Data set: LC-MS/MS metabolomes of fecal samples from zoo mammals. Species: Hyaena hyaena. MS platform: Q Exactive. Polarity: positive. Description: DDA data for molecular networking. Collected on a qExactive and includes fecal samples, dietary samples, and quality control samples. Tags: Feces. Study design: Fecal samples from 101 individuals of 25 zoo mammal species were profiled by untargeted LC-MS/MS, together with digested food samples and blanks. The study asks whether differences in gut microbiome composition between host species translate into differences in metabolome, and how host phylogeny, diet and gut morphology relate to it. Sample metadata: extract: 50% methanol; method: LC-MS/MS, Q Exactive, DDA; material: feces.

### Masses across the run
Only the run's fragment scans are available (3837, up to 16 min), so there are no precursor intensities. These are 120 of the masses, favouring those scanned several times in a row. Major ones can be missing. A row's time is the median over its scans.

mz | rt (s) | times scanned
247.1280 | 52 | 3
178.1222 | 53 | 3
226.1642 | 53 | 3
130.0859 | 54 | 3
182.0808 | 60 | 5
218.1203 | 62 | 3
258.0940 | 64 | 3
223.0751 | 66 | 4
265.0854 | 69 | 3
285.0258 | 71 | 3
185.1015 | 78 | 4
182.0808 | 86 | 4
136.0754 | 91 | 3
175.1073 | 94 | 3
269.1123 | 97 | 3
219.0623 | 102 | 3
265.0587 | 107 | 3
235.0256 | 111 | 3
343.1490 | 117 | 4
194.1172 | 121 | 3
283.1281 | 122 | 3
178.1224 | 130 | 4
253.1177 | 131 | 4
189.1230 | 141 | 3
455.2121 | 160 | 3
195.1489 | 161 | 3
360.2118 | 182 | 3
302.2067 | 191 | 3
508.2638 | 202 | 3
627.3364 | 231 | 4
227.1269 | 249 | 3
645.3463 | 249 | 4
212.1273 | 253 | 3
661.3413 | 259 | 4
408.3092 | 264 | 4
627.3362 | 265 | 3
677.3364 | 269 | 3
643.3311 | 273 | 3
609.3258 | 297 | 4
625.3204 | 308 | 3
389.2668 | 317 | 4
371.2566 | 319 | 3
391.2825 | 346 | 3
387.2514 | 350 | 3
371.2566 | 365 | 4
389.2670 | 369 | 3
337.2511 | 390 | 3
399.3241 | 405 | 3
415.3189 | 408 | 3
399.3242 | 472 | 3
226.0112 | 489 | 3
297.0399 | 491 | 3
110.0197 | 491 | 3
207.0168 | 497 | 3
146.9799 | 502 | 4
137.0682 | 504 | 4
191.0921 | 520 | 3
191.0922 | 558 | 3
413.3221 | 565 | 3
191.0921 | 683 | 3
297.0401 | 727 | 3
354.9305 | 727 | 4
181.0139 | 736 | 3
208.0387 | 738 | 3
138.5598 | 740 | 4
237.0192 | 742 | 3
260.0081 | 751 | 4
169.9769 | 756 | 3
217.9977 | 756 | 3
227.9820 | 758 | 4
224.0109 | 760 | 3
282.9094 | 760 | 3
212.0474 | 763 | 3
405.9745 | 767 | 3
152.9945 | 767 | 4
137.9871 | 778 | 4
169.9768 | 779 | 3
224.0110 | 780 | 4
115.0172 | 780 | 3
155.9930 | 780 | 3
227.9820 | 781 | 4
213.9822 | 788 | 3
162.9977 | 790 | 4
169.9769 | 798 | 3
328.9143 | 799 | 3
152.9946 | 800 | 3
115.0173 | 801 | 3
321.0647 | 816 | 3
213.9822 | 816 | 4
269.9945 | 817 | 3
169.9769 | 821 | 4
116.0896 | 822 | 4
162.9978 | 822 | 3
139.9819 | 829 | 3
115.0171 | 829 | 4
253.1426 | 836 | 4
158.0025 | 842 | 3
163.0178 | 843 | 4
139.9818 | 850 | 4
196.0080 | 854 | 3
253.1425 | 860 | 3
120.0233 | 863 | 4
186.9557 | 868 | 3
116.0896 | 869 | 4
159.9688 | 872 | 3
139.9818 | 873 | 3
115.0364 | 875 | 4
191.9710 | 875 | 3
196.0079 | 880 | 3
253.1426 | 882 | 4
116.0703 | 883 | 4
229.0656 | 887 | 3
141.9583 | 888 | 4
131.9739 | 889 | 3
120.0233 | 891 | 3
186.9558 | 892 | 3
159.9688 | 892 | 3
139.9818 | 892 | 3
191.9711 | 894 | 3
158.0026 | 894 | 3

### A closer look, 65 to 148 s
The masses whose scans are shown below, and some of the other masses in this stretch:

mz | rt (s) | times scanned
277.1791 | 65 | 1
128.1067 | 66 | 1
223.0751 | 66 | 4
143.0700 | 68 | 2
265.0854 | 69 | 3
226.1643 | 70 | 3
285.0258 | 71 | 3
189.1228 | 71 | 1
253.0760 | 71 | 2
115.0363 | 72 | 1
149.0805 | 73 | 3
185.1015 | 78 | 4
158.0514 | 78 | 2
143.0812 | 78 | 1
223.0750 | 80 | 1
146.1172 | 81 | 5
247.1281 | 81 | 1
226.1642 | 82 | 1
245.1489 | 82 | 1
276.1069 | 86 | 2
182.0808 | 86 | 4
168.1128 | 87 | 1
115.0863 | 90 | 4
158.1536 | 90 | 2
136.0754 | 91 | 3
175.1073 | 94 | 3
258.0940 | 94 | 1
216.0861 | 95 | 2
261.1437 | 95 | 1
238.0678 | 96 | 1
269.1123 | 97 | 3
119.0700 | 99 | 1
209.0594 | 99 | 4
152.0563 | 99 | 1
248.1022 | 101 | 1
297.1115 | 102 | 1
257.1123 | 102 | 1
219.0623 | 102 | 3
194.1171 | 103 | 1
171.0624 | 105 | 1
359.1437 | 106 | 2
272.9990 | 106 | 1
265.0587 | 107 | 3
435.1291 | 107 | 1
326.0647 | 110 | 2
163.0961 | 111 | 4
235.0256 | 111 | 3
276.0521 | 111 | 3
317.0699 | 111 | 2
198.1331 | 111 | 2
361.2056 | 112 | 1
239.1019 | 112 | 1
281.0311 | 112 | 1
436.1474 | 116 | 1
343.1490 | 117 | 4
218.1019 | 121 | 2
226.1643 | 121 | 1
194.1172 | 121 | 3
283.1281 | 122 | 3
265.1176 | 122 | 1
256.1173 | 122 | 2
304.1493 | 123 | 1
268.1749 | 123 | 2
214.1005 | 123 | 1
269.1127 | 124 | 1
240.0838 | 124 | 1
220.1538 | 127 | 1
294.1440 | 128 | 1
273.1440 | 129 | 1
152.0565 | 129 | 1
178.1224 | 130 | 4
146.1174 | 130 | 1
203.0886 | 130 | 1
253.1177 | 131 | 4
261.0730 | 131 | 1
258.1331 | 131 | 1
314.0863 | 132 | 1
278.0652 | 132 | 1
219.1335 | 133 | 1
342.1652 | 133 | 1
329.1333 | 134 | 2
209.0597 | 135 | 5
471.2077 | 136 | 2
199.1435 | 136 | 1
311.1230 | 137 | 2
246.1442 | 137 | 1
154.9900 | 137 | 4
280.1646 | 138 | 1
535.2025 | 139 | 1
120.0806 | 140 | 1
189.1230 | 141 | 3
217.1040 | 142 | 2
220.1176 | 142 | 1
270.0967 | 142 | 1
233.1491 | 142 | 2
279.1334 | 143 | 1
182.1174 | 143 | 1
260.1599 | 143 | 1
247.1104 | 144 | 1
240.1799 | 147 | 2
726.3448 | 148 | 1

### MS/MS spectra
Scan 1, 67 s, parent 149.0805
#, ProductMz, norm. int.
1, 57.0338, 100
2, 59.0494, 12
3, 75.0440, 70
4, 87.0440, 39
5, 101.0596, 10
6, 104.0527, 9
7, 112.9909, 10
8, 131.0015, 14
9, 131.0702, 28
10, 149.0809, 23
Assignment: Ion formula C6H13O4+; adduct and structure open.
Annotated peaks: 57.0338: C3H5O+ | 59.0494: C3H7O+ | 75.0440: C3H7O2+ | 87.0440: C4H7O2+ | 101.0596: C5H9O2+ | 131.0702: C6H11O3+ | 149.0809: C6H13O4+ (precursor)

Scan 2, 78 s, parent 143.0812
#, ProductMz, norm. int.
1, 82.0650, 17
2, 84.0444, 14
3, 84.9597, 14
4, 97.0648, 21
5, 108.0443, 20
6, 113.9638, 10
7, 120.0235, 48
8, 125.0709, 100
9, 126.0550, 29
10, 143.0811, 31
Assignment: Ion formula C6H11N2O2+; adduct and structure open.
Annotated peaks: 82.0650: C5H8N+ | 84.0444: C4H6NO+ | 108.0443: C6H6NO+ | 125.0709: C6H9N2O+ | 126.0550: C6H8NO2+ | 143.0811: C6H11N2O2+ (precursor)

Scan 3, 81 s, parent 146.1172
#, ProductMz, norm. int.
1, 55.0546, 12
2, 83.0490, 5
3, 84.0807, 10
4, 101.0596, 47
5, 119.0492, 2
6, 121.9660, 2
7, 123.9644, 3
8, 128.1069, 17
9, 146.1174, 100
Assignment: Ion formula C7H16NO2+; adduct and structure open.
Annotated peaks: 55.0546: C4H7+ | 83.0490: C5H7O+ | 84.0807: C5H10N+ | 101.0596: C5H9O2+ | 128.1069: C7H14NO+ | 146.1174: C7H16NO2+ (precursor)

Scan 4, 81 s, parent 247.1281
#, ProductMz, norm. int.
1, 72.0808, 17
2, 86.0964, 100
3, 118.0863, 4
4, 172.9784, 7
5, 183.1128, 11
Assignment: C10H19N2O5+; most likely C10H18N2O5 as [M+H]+. No structure assigned.
Chance of each structure for C10H18N2O5 [M+H]+: 0.14 Ile-Asp, CCC(C)C(N)C(=O)NC(CC(=O)O)C(=O)O | 0.12 Leu-Asp, CC(C)CC(N)C(=O)NC(CC(=O)O)C(=O)O | 0.03 Asp-Ile, CCC(C)C(NC(=O)C(N)CC(=O)O)C(=O)O | 0.71 not listed
Annotated peaks: 72.0808: C4H10N+ | 86.0964: C5H12N+ | 118.0863: C5H12NO2+ | 183.1128: C9H15N2O2+

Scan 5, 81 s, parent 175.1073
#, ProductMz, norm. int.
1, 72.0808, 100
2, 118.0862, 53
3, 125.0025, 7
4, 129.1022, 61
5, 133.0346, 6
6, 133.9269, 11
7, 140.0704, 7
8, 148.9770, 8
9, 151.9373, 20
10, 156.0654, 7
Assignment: Tentative: Gly-Val (C7H14N2O3, [M+H]+), CC(C)C(NC(=O)CN)C(=O)O, or a close isomer. Ambiguous: CC(CC(N)=O)NC(C)C(=O)O fits too. Belongs to Organic acids and derivatives / Carboxylic acids and derivatives.
Annotated peaks: 72.0808: C4H10N+ | 118.0862: C5H12NO2+ | 129.1022: C6H13N2O+

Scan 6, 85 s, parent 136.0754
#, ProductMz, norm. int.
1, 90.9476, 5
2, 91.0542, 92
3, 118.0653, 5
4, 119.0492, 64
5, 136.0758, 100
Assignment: Ion formula C8H10NO+; adduct and structure open. May be an in-source fragment.
Annotated peaks: 91.0542: C7H7+ | 118.0653: C8H8N+ | 119.0492: C8H7O+ | 136.0758: C8H10NO+ (precursor)

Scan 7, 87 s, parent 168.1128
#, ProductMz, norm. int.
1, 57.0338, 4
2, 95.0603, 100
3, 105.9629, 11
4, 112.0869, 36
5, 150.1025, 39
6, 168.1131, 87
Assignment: Tentatively N-[2-(1H-imidazol-5-yl)ethyl]propanamide, CCC(=O)NCCc1cnc[nH]1 or a related isomer (C8H13N3O, [M+H]+). This structure is predicted, not taken from a compound database. Class: Azoles.
Annotated peaks: 57.0338: C3H5O+ | 95.0603: C5H7N2+ | 112.0869: C5H10N3+ | 150.1025: C8H12N3+ | 168.1131: C8H14N3O+ (precursor)

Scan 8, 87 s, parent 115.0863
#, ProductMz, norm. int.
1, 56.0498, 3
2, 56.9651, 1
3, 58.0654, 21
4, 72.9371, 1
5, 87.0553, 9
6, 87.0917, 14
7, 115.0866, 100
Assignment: C5H11N2O+; most likely C5H10N2O as [M+H]+. No structure assigned.
Chance of each structure for C5H10N2O [M+H]+: 0.39 1,3-Dimethyl-2-imidazolidinone, CN1CCN(C)C1=O | 0.04 1-methylpiperazin-2-one, CN1CCNCC1=O | 0.57 not listed
Annotated peaks: 56.0498: C3H6N+ | 58.0654: C3H8N+ | 87.0553: C3H7N2O+ | 87.0917: C4H11N2+ | 115.0866: C5H11N2O+ (precursor)

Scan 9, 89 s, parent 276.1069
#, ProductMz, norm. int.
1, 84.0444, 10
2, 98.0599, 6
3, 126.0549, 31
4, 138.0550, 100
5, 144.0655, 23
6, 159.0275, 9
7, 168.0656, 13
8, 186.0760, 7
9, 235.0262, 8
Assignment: Ion formula C11H18NO7+; adduct and structure open. Class: Organooxygen compounds.
Annotated peaks: 84.0444: C4H6NO+ | 98.0599: C5H8NO+ | 126.0549: C6H8NO2+ | 138.0550: C7H8NO2+ | 144.0655: C6H10NO3+ | 168.0656: C8H10NO3+ | 186.0760: C8H12NO4+

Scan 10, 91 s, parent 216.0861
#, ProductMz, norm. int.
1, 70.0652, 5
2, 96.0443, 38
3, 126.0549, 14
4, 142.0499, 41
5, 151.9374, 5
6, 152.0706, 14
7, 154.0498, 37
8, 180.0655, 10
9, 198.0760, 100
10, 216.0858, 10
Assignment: C9H14NO5+; most likely C9H13NO5 as [M+H]+. No structure assigned.
Chance of each structure for C9H13NO5 [M+H]+: 0.38 O=C1C2CCC(O2)C(=O)N1CC(O)CO | 0.07 O=C1C2CCC(O2)C(=O)N1C(CO)CO | 0.04 CC1CC(=O)N(C(C(=O)O)C(C)O)C1=O | 0.51 not listed
Annotated peaks: 70.0652: C4H8N+ | 96.0443: C5H6NO+ | 126.0549: C6H8NO2+ | 142.0499: C6H8NO3+ | 152.0706: C8H10NO2+ | 154.0498: C7H8NO3+ | 180.0655: C9H10NO3+ | 198.0760: C9H12NO4+ | 216.0858: C9H14NO5+ (precursor)

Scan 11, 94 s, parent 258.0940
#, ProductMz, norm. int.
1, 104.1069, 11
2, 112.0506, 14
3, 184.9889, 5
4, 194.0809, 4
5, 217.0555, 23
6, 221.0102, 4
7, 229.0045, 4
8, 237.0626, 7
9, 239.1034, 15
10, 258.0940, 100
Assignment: Ion formula C9H17NNaO6+; adduct and structure open. Another ion of the same compound would help confirm this.

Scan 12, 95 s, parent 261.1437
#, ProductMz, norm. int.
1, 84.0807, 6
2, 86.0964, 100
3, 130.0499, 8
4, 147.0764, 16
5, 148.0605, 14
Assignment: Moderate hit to Leu-Glu, CC(C)CC(N)C(=O)NC(CCC(=O)O)C(=O)O; C11H20N2O5 as [M+H]+. The formula is firmer than the structure. Class: Organic acids and derivatives / Carboxylic acids and derivatives.
Annotated peaks: 84.0807: C5H10N+ | 86.0964: C5H12N+ | 130.0499: C5H8NO3+ | 147.0764: C5H11N2O3+ | 148.0605: C5H10NO4+

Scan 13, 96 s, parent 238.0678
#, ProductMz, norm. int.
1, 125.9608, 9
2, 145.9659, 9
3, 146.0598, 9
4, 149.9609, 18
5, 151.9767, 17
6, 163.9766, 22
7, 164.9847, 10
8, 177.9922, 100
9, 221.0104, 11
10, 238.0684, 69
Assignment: Comes out with scan 10, and together they fit one molecule, C9H13NO5, as [M+H]+ there and [M+Na]+ here. The ion is then C9H13NNaO5+.

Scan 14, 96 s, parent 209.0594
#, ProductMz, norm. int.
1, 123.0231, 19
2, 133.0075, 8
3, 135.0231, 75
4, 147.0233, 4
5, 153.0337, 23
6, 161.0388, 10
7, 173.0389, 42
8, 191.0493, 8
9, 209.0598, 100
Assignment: Level 4: C14H9O2+.

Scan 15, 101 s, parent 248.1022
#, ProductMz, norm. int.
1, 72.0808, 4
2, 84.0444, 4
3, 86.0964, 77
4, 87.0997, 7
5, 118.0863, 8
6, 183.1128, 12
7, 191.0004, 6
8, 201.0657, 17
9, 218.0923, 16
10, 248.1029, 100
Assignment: Tentative formulas, best first: C12H14N3O3+ 0.89. Top candidate: [M+H]+ of C12H13N3O3. If C12H14N3O3+: fragments: 218.0923 C11H12N3O2+, 201.0657 C11H9N2O2+, 84.0444 C4H6NO+, 72.0808 C4H10N+. Neutral losses: CH2O to 218.0923.

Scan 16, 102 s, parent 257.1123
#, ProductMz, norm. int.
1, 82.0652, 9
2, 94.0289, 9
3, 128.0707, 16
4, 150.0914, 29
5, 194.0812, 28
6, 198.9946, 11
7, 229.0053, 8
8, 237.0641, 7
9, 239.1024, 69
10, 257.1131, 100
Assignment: C11H17N2O5+; most likely C11H16N2O5 as [M+H]+. No structure assigned. Class: Carboxylic acids and derivatives.
Annotated peaks: 82.0652: C5H8N+ | 94.0289: C5H4NO+ | 128.0707: C6H10NO2+ | 150.0914: C9H12NO+ | 194.0812: C10H12NO3+ | 239.1024: C11H15N2O4+ | 257.1131: C11H17N2O5+ (precursor)

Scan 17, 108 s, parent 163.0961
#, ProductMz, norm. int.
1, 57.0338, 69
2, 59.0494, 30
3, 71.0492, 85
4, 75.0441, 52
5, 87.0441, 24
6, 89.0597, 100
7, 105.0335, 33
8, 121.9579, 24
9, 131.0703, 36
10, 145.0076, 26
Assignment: C7H15O4+; most likely C7H14O4 as [M+H]+. No structure assigned.
Annotated peaks: 57.0338: C3H5O+ | 59.0494: C3H7O+ | 71.0492: C4H7O+ | 75.0441: C3H7O2+ | 87.0441: C4H7O2+ | 89.0597: C4H9O2+ | 131.0703: C6H11O3+

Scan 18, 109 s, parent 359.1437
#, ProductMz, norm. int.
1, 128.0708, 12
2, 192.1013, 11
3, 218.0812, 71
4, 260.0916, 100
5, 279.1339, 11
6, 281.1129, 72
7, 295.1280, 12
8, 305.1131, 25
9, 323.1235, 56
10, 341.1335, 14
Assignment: C15H23N2O8+; most likely C15H22N2O8 as [M+H]+. No structure assigned. Class: Carboxylic acids and derivatives.
Annotated peaks: 128.0708: C6H10NO2+ | 192.1013: C11H14NO2+ | 218.0812: C12H12NO3+ | 260.0916: C14H14NO4+ | 279.1339: C14H19N2O4+ | 281.1129: C13H17N2O5+ | 295.1280: C14H19N2O5+ | 305.1131: C15H17N2O5+ | 323.1235: C15H19N2O6+ | 341.1335: C15H21N2O7+

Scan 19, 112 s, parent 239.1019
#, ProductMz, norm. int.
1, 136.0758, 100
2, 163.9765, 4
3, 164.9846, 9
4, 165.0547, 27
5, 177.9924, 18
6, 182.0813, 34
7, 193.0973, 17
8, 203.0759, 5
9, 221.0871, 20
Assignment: [M+H]+ of C11H14N2O4. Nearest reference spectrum Gly-Tyr, NCC(O)=NC(Cc1ccc(O)cc1)C(=O)O; the fit is partial, so an isomer is as likely.
Annotated peaks: 136.0758: C8H10NO+ | 165.0547: C9H9O3+ | 182.0813: C9H12NO3+ | 193.0973: C10H13N2O2+

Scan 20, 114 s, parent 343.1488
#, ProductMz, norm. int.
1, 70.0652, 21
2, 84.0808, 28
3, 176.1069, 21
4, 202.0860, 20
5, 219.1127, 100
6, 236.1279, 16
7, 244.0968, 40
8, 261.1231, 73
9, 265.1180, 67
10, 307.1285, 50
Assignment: C15H23N2O7+; most likely C15H22N2O7 as [M+H]+. No structure assigned.
Annotated peaks: 70.0652: C4H8N+ | 84.0808: C5H10N+ | 176.1069: C11H14NO+ | 202.0860: C12H12NO2+ | 219.1127: C12H15N2O2+ | 236.1279: C13H18NO3+ | 244.0968: C14H14NO3+ | 261.1231: C14H17N2O3+ | 265.1180: C13H17N2O4+ | 307.1285: C15H19N2O5+

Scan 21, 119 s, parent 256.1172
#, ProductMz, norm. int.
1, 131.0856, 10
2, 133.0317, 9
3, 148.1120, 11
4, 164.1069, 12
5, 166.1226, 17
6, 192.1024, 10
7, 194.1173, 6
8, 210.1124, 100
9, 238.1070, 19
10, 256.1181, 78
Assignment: C12H18NO5+; most likely C12H17NO5 as [M+H]+. No structure assigned. Class: Carboxylic acids and derivatives.
Annotated peaks: 131.0856: C10H11+ | 148.1120: C10H14N+ | 164.1069: C10H14NO+ | 166.1226: C10H16NO+ | 192.1024: C11H14NO2+ | 194.1173: C11H16NO2+ | 210.1124: C11H16NO3+ | 238.1070: C12H16NO4+ | 256.1181: C12H18NO5+ (precursor)

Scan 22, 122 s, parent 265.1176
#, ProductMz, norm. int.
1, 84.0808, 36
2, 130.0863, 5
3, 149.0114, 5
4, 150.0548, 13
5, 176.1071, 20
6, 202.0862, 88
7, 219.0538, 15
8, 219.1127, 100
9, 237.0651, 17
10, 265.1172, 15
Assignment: Tentative composition C13H17N2O4+.
Annotated peaks: 84.0808: C5H10N+ | 130.0863: C6H12NO2+ | 150.0548: C8H8NO2+ | 176.1071: C11H14NO+ | 202.0862: C12H12NO2+ | 219.1127: C12H15N2O2+ | 265.1172: C13H17N2O4+ (precursor)

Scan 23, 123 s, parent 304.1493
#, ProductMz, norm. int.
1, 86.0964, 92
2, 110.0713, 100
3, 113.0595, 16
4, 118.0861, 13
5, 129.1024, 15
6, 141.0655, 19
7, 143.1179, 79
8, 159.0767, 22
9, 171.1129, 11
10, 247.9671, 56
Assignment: C12H22N3O6+; most likely C12H21N3O6 as [M+H]+. No structure assigned.
Annotated peaks: 86.0964: C5H12N+ | 110.0713: C5H8N3+ | 113.0595: C6H9O2+ | 118.0861: C5H12NO2+ | 129.1024: C6H13N2O+ | 141.0655: C6H9N2O2+ | 143.1179: C7H15N2O+ | 159.0767: C6H11N2O3+ | 171.1129: C8H15N2O2+

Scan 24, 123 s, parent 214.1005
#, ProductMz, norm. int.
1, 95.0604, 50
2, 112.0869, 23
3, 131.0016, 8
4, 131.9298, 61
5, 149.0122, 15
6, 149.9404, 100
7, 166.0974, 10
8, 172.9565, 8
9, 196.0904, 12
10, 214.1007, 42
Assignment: Neutral losses: H2O to 196.0904. By mass alone: 166.0974 C8H12N3O+, 112.0869 C5H10N3+, 95.0604 C5H7N2+.

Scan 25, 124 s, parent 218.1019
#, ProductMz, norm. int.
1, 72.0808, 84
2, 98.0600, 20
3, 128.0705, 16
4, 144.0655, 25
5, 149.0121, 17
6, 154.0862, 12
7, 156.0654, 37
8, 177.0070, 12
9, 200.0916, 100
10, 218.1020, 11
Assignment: C9H16NO5+; most likely C9H15NO5 as [M+H]+. No structure assigned.
Annotated peaks: 72.0808: C4H10N+ | 98.0600: C5H8NO+ | 128.0705: C6H10NO2+ | 144.0655: C6H10NO3+ | 154.0862: C8H12NO2+ | 156.0654: C7H10NO3+ | 200.0916: C9H14NO4+ | 218.1020: C9H16NO5+ (precursor)

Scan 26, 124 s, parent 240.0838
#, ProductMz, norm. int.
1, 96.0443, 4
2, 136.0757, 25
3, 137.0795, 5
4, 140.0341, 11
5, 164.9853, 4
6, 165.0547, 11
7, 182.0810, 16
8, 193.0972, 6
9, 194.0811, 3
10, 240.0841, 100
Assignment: Elutes with scan 25, and the two masses fit one molecule, C9H15NO5, as [M+H]+ there and [M+Na]+ here. That would make the ion C9H15NNaO5+.
Annotated peaks: 96.0443: C5H6NO+ | 136.0757: C8H10NO+ | 140.0341: C6H6NO3+ | 165.0547: C9H9O3+ | 182.0810: C9H12NO3+ | 240.0841: C9H15NNaO5+ (precursor)

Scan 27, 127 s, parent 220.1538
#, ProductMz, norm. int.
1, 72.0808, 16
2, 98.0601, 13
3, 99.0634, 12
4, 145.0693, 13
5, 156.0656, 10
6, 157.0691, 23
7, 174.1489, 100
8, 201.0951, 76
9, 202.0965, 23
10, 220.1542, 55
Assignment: C10H22NO4+; most likely C10H21NO4 as [M+H]+. No structure assigned.

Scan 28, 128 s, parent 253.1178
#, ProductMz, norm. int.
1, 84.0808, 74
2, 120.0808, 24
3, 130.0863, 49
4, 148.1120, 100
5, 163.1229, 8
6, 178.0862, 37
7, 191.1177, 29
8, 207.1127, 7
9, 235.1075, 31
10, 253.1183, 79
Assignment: Tentative composition C12H17N2O4+.
Annotated peaks: 84.0808: C5H10N+ | 120.0808: C8H10N+ | 130.0863: C6H12NO2+ | 148.1120: C10H14N+ | 163.1229: C10H15N2+ | 178.0862: C10H12NO2+ | 191.1177: C11H15N2O+ | 207.1127: C11H15N2O2+ | 235.1075: C12H15N2O3+ | 253.1183: C12H17N2O4+ (precursor)

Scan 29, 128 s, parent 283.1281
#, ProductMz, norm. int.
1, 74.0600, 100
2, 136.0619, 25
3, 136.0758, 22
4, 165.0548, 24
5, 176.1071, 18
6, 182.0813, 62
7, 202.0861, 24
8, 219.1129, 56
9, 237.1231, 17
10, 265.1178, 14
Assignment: [M+H]+ of C13H18N2O5; probably Thr-Tyr, CC(O)C(N)C(=O)NC(Cc1ccc(O)cc1)C(=O)O or a near isomer. Class: Carboxylic acids and derivatives.
Annotated peaks: 74.0600: C3H8NO+ | 136.0758: C8H10NO+ | 165.0548: C9H9O3+ | 176.1071: C11H14NO+ | 182.0813: C9H12NO3+ | 202.0861: C12H12NO2+ | 219.1129: C12H15N2O2+ | 237.1231: C12H17N2O3+ | 265.1178: C13H17N2O4+

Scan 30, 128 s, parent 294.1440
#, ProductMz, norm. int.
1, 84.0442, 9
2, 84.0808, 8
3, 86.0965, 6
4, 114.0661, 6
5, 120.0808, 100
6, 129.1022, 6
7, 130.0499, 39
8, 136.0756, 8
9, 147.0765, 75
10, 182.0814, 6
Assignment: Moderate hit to Phe-Gln, O=C(O)C(CCC(N)=O)NC(=O)C(N)Cc1ccccc1; C14H19N3O4 as [M+H]+. The formula is firmer than the structure. Compound class: Organic acids and derivatives / Carboxylic acids and derivatives.
Annotated peaks: 84.0442: C4H6NO+ | 84.0808: C5H10N+ | 86.0965: C5H12N+ | 120.0808: C8H10N+ | 129.1022: C6H13N2O+ | 130.0499: C5H8NO3+ | 147.0765: C5H11N2O3+

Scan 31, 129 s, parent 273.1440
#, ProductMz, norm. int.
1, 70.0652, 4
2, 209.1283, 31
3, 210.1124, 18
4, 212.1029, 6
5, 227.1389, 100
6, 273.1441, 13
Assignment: Ion formula C12H21N2O5+; adduct and structure open. Class: Carboxylic acids and derivatives.
Annotated peaks: 70.0652: C4H8N+ | 209.1283: C11H17N2O2+ | 210.1124: C11H16NO3+ | 227.1389: C11H19N2O3+ | 273.1441: C12H21N2O5+ (precursor)

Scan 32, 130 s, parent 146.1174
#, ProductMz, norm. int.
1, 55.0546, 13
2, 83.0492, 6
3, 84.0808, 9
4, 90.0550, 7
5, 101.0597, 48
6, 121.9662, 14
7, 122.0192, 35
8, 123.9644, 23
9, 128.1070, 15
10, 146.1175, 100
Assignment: Ion formula C7H16NO2+; adduct and structure open.
Annotated peaks: 55.0546: C4H7+ | 83.0492: C5H7O+ | 84.0808: C5H10N+ | 90.0550: C3H8NO2+ | 101.0597: C5H9O2+ | 128.1070: C7H14NO+ | 146.1175: C7H16NO2+ (precursor)

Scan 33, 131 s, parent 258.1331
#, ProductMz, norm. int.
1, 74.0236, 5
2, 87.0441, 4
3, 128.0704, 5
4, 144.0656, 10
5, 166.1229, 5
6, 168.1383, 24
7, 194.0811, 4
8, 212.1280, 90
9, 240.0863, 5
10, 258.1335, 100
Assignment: C12H20NO5+; most likely C12H19NO5 as [M+H]+. No structure assigned. Class: Carboxylic acids and derivatives.
Annotated peaks: 74.0236: C2H4NO2+ | 87.0441: C4H7O2+ | 128.0704: C6H10NO2+ | 144.0656: C6H10NO3+ | 166.1229: C10H16NO+ | 168.1383: C10H18NO+ | 194.0811: C10H12NO3+ | 212.1280: C11H18NO3+ | 258.1335: C12H20NO5+ (precursor)

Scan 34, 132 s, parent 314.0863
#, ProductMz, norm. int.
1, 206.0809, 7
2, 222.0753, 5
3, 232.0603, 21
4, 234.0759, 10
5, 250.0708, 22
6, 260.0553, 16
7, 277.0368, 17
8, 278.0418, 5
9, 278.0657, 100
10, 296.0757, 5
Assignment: C13H16NO8+; most likely C13H15NO8 as [M+H]+. No structure assigned.
Annotated peaks: 206.0809: C11H12NO3+ | 222.0753: C11H12NO4+ | 232.0603: C12H10NO4+ | 234.0759: C12H12NO4+ | 250.0708: C12H12NO5+ | 260.0553: C13H10NO5+ | 278.0657: C13H12NO6+ | 296.0757: C13H14NO7+

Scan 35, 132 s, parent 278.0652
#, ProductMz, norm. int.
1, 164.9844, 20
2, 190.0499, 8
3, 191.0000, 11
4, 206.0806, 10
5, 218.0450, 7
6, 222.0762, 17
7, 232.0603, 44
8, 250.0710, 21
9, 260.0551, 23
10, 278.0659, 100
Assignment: Elutes with scan 34, and the two masses fit one molecule, C13H15NO8, as [M+H]+ there and [M+H-2H2O]+ here. So this ion is probably C13H12NO6+.
Annotated peaks: 190.0499: C10H8NO3+ | 206.0806: C11H12NO3+ | 218.0450: C11H8NO4+ | 222.0762: C11H12NO4+ | 232.0603: C12H10NO4+ | 250.0710: C12H12NO5+ | 260.0551: C13H10NO5+ | 278.0659: C13H12NO6+ (precursor)

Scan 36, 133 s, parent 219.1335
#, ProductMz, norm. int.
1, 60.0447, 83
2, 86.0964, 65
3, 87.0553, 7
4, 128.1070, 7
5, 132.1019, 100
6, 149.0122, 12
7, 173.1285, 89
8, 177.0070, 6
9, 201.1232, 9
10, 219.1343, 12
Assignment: Level 2: Serylleucine | C9H18N2O4 | [M+H]+ | CC(C)CC(NC(=O)C(N)CO)C(=O)O A positional isomer or stereoisomer could give the same spectrum. Belongs to Organic acids and derivatives / Carboxylic acids and derivatives.
Annotated peaks: 60.0447: C2H6NO+ | 86.0964: C5H12N+ | 87.0553: C3H7N2O+ | 128.1070: C7H14NO+ | 132.1019: C6H14NO2+ | 173.1285: C8H17N2O2+ | 201.1232: C9H17N2O3+ | 219.1343: C9H19N2O4+ (precursor)

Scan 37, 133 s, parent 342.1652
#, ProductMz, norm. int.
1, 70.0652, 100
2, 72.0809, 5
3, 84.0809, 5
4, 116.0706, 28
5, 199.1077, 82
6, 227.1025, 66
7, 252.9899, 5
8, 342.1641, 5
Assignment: [M+H]+ of C15H23N3O6; probably Pro-Glu-Pro, O=C(O)CCC(NC(=O)C1CCCN1)C(=O)N1CCCC1C(=O)O or a near isomer. Class: Polypeptides.
Annotated peaks: 70.0652: C4H8N+ | 72.0809: C4H10N+ | 84.0809: C5H10N+ | 116.0706: C5H10NO2+ | 199.1077: C9H15N2O3+ | 227.1025: C10H15N2O4+ | 342.1641: C15H24N3O6+ (precursor)

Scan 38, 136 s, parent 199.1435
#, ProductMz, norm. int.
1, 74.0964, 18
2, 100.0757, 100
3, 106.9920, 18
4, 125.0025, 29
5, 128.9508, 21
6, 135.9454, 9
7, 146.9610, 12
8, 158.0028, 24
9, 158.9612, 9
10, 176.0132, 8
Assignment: Ion formula C10H19N2O2+; adduct and structure open.
Annotated peaks: 74.0964: C4H12N+ | 100.0757: C5H10NO+

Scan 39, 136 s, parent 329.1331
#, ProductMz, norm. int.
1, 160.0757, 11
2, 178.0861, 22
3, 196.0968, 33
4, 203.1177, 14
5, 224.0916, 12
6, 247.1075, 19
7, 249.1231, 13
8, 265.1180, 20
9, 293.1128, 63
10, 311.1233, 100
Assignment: C14H21N2O7+; most likely C14H20N2O7 as [M+H]+. No structure assigned.
Annotated peaks: 160.0757: C10H10NO+ | 178.0861: C10H12NO2+ | 196.0968: C10H14NO3+ | 203.1177: C12H15N2O+ | 224.0916: C11H14NO4+ | 247.1075: C13H15N2O3+ | 249.1231: C13H17N2O3+ | 265.1180: C13H17N2O4+ | 293.1128: C14H17N2O5+ | 311.1233: C14H19N2O6+

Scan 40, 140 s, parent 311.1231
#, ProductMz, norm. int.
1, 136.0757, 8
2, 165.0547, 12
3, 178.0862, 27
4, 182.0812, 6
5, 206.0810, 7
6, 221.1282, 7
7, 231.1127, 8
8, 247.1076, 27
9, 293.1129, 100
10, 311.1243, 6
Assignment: Comes out with scan 39, and together they fit one molecule, C14H20N2O7, as [M+H]+ there and [M+H-H2O]+ here. So this ion is probably C14H19N2O6+.
Annotated peaks: 136.0757: C8H10NO+ | 165.0547: C9H9O3+ | 178.0862: C10H12NO2+ | 182.0812: C9H12NO3+ | 206.0810: C11H12NO3+ | 221.1282: C12H17N2O2+ | 231.1127: C13H15N2O2+ | 247.1076: C13H15N2O3+ | 293.1129: C14H17N2O5+ | 311.1243: C14H19N2O6+ (precursor)

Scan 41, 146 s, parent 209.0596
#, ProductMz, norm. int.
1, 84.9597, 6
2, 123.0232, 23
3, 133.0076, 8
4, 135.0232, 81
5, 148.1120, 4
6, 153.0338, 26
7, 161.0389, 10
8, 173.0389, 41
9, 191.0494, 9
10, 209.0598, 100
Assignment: Tentative composition C14H9O2+. A better scan would help confirm this.

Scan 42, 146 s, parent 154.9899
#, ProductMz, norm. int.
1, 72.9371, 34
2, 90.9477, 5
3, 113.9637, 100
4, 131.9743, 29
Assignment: Likely inorganic or metal-containing ion.

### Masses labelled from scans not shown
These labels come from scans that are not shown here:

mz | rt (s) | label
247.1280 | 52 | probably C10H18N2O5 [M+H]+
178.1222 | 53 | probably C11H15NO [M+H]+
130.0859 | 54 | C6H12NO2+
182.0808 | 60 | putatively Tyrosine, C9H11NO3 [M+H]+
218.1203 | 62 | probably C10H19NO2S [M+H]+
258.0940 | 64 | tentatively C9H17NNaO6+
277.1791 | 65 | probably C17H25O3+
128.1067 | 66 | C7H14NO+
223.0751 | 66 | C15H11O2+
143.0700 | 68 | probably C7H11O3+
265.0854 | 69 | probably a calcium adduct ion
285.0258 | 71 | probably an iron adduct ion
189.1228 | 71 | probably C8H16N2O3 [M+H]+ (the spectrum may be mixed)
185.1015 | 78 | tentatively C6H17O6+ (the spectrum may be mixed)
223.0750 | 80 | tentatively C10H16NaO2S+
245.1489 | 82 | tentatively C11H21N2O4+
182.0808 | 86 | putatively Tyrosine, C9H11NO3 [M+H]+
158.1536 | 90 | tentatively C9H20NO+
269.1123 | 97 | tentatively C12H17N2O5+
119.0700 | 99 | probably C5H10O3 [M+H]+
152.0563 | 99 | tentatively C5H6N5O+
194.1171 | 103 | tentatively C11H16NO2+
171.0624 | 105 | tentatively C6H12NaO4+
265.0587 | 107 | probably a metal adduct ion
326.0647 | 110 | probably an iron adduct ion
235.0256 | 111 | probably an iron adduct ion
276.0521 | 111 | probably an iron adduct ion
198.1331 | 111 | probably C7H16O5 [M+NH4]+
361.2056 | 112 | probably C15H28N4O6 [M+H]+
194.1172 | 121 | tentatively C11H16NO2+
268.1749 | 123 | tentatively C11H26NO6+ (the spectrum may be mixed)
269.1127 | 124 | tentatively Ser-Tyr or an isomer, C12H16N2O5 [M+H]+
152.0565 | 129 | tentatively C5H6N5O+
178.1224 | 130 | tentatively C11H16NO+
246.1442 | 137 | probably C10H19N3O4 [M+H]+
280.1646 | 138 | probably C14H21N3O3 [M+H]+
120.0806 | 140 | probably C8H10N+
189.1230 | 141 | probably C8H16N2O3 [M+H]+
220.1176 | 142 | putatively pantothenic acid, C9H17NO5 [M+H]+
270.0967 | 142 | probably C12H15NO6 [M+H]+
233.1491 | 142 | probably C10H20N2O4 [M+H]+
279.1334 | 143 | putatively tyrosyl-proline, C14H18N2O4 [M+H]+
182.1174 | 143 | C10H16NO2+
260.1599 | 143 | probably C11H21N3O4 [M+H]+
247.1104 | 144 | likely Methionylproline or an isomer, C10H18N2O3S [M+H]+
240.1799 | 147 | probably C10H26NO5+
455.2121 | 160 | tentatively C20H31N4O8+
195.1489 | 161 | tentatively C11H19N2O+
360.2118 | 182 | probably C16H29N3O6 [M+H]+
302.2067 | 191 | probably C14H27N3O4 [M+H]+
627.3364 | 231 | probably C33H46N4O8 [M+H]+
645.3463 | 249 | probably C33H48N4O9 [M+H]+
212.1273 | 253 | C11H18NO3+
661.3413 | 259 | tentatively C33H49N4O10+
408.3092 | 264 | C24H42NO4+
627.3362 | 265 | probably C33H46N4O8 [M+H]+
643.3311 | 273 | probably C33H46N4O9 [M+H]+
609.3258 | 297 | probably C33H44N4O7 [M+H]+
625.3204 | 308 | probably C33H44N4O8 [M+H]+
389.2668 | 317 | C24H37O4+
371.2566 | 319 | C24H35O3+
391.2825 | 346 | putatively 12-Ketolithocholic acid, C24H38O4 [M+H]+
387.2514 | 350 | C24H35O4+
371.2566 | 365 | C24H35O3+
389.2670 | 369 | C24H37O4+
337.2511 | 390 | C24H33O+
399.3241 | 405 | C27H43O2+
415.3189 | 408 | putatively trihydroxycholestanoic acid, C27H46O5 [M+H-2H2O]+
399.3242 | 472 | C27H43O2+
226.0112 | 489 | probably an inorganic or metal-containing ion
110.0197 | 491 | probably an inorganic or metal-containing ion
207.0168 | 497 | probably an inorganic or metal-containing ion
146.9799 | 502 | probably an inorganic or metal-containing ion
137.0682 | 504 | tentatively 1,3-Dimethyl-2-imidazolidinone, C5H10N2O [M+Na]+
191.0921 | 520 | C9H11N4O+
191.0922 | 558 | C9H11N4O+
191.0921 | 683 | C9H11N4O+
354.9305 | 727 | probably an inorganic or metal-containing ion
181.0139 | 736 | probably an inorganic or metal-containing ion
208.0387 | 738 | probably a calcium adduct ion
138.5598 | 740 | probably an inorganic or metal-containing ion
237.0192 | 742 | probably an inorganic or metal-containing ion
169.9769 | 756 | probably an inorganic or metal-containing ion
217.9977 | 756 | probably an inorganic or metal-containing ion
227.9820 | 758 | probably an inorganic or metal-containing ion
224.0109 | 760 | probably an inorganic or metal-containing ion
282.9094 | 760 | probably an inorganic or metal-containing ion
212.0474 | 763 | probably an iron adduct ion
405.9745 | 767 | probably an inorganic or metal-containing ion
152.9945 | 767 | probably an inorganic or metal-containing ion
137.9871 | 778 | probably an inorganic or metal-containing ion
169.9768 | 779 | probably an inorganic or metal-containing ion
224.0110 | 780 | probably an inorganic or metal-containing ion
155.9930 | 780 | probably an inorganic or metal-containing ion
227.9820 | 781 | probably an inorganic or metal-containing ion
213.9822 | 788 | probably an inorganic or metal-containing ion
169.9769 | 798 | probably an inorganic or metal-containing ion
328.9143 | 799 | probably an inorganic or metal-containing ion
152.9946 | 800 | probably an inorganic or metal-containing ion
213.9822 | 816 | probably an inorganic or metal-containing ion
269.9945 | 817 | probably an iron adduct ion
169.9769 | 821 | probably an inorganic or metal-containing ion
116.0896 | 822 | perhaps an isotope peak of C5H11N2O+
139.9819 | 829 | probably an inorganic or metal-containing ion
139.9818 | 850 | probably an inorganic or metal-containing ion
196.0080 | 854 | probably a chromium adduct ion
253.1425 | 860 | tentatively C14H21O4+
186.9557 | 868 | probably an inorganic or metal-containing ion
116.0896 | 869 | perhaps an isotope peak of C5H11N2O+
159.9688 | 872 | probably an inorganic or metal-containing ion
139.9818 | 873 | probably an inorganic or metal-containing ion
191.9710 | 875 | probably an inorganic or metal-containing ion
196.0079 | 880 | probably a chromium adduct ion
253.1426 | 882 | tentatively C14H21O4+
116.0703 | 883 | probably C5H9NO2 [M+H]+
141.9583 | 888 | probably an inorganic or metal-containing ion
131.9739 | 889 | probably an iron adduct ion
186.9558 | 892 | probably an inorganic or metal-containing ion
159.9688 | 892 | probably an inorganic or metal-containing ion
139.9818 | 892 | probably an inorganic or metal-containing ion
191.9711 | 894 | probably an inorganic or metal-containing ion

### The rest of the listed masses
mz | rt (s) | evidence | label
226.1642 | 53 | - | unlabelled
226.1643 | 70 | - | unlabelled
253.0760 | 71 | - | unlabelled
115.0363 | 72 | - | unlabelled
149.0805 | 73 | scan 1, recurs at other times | C6H13O4+ (perhaps background, or a peak's tail)
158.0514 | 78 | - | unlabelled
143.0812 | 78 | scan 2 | C6H11N2O2+
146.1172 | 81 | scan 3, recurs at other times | C7H16NO2+ (perhaps background, or a peak's tail)
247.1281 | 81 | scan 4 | probably C10H18N2O5 [M+H]+
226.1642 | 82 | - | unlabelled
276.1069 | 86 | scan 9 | C11H18NO7+
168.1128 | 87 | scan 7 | tentatively N-[2-(1H-imidazol-5-yl)ethyl]propanamide or an isomer, C8H13N3O [M+H]+
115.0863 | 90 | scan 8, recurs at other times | probably C5H10N2O [M+H]+ (perhaps background, or a peak's tail)
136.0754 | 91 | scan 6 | C8H10NO+
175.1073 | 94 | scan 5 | tentatively Gly-Val or an isomer, C7H14N2O3 [M+H]+
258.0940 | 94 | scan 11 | probably C9H17NNaO6+
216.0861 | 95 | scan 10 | probably C9H13NO5 [M+H]+
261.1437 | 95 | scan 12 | tentatively Leu-Glu or an isomer, C11H20N2O5 [M+H]+
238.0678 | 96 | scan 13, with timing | probably [M+Na]+ of the molecule that gives 216.0861 (C9H13NO5)
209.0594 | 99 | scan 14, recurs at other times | C14H9O2+ (perhaps background, or a peak's tail)
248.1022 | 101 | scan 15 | unlabelled
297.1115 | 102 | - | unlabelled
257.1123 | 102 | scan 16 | probably C11H16N2O5 [M+H]+
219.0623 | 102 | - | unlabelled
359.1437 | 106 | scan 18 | probably C15H22N2O8 [M+H]+
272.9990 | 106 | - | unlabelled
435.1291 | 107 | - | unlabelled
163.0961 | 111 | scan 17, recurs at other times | probably C7H14O4 [M+H]+ (perhaps background, or a peak's tail)
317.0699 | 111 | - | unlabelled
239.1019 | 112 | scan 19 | tentatively Gly-Tyr or an isomer, C11H14N2O4 [M+H]+
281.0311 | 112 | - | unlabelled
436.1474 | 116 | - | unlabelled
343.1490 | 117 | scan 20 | probably C15H22N2O7 [M+H]+
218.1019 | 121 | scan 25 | probably C9H15NO5 [M+H]+
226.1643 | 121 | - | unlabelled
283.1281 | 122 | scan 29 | likely Thr-Tyr or an isomer, C13H18N2O5 [M+H]+
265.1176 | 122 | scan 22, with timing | probably [M+H-H2O]+ of the molecule that gives 283.1281 (likely Thr-Tyr or an isomer)
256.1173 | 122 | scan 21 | probably C12H17NO5 [M+H]+
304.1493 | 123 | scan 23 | probably C12H21N3O6 [M+H]+
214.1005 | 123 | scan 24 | unlabelled
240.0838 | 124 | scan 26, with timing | probably [M+Na]+ of the molecule that gives 218.1019 (C9H15NO5)
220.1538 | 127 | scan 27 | probably C10H21NO4 [M+H]+
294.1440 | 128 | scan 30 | tentatively Phe-Gln or an isomer, C14H19N3O4 [M+H]+
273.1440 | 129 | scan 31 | C12H21N2O5+
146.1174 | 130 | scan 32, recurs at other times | C7H16NO2+ (perhaps background, or a peak's tail)
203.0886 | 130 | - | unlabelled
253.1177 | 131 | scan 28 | tentatively C12H17N2O4+
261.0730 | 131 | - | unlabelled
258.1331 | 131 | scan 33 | probably C12H19NO5 [M+H]+
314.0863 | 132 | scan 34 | probably C13H15NO8 [M+H]+
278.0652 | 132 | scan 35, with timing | probably [M+H-2H2O]+ of the molecule that gives 314.0863 (C13H15NO8)
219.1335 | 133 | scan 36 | putatively Serylleucine or an isomer, C9H18N2O4 [M+H]+
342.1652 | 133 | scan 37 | likely Pro-Glu-Pro or an isomer, C15H23N3O6 [M+H]+
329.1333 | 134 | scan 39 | probably C14H20N2O7 [M+H]+
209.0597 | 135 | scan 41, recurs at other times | tentatively C14H9O2+ (perhaps background, or a peak's tail)
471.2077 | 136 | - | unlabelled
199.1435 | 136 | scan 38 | C10H19N2O2+
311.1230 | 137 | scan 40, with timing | probably [M+H-H2O]+ of the molecule that gives 329.1333 (C14H20N2O7)
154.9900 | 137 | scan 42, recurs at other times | probably an inorganic or metal-containing ion (perhaps background, or a peak's tail)
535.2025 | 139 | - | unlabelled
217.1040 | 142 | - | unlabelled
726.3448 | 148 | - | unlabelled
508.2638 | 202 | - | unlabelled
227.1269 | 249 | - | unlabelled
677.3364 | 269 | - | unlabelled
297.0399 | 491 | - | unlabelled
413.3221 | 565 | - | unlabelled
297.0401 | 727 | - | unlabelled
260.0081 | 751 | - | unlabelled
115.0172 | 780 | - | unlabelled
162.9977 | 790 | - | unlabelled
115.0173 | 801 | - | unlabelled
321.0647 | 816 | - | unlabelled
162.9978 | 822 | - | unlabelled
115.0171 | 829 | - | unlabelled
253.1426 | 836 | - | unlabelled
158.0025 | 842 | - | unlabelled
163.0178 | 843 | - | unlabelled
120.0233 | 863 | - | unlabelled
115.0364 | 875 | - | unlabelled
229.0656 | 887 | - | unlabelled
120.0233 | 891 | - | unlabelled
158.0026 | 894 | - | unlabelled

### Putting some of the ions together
- At 95 s, 2 masses probably come from one molecule, C9H13NO5: 216.0861 [M+H]+ and 238.0678 [M+Na]+.
- At 121 s, 2 masses probably come from one molecule, C9H15NO5: 218.1019 [M+H]+ and 240.0838 [M+Na]+.
- At 122 s, 2 masses probably come from one molecule, likely Thr-Tyr or an isomer (C13H18N2O5): 283.1281 [M+H]+ and 265.1176 [M+H-H2O]+.
- At 132 s, 2 masses probably come from one molecule, C13H15NO8: 314.0863 [M+H]+ and 278.0652 [M+H-2H2O]+.
- At 134 s, 2 masses probably come from one molecule, C14H20N2O7: 329.1333 [M+H]+ and 311.1230 [M+H-H2O]+.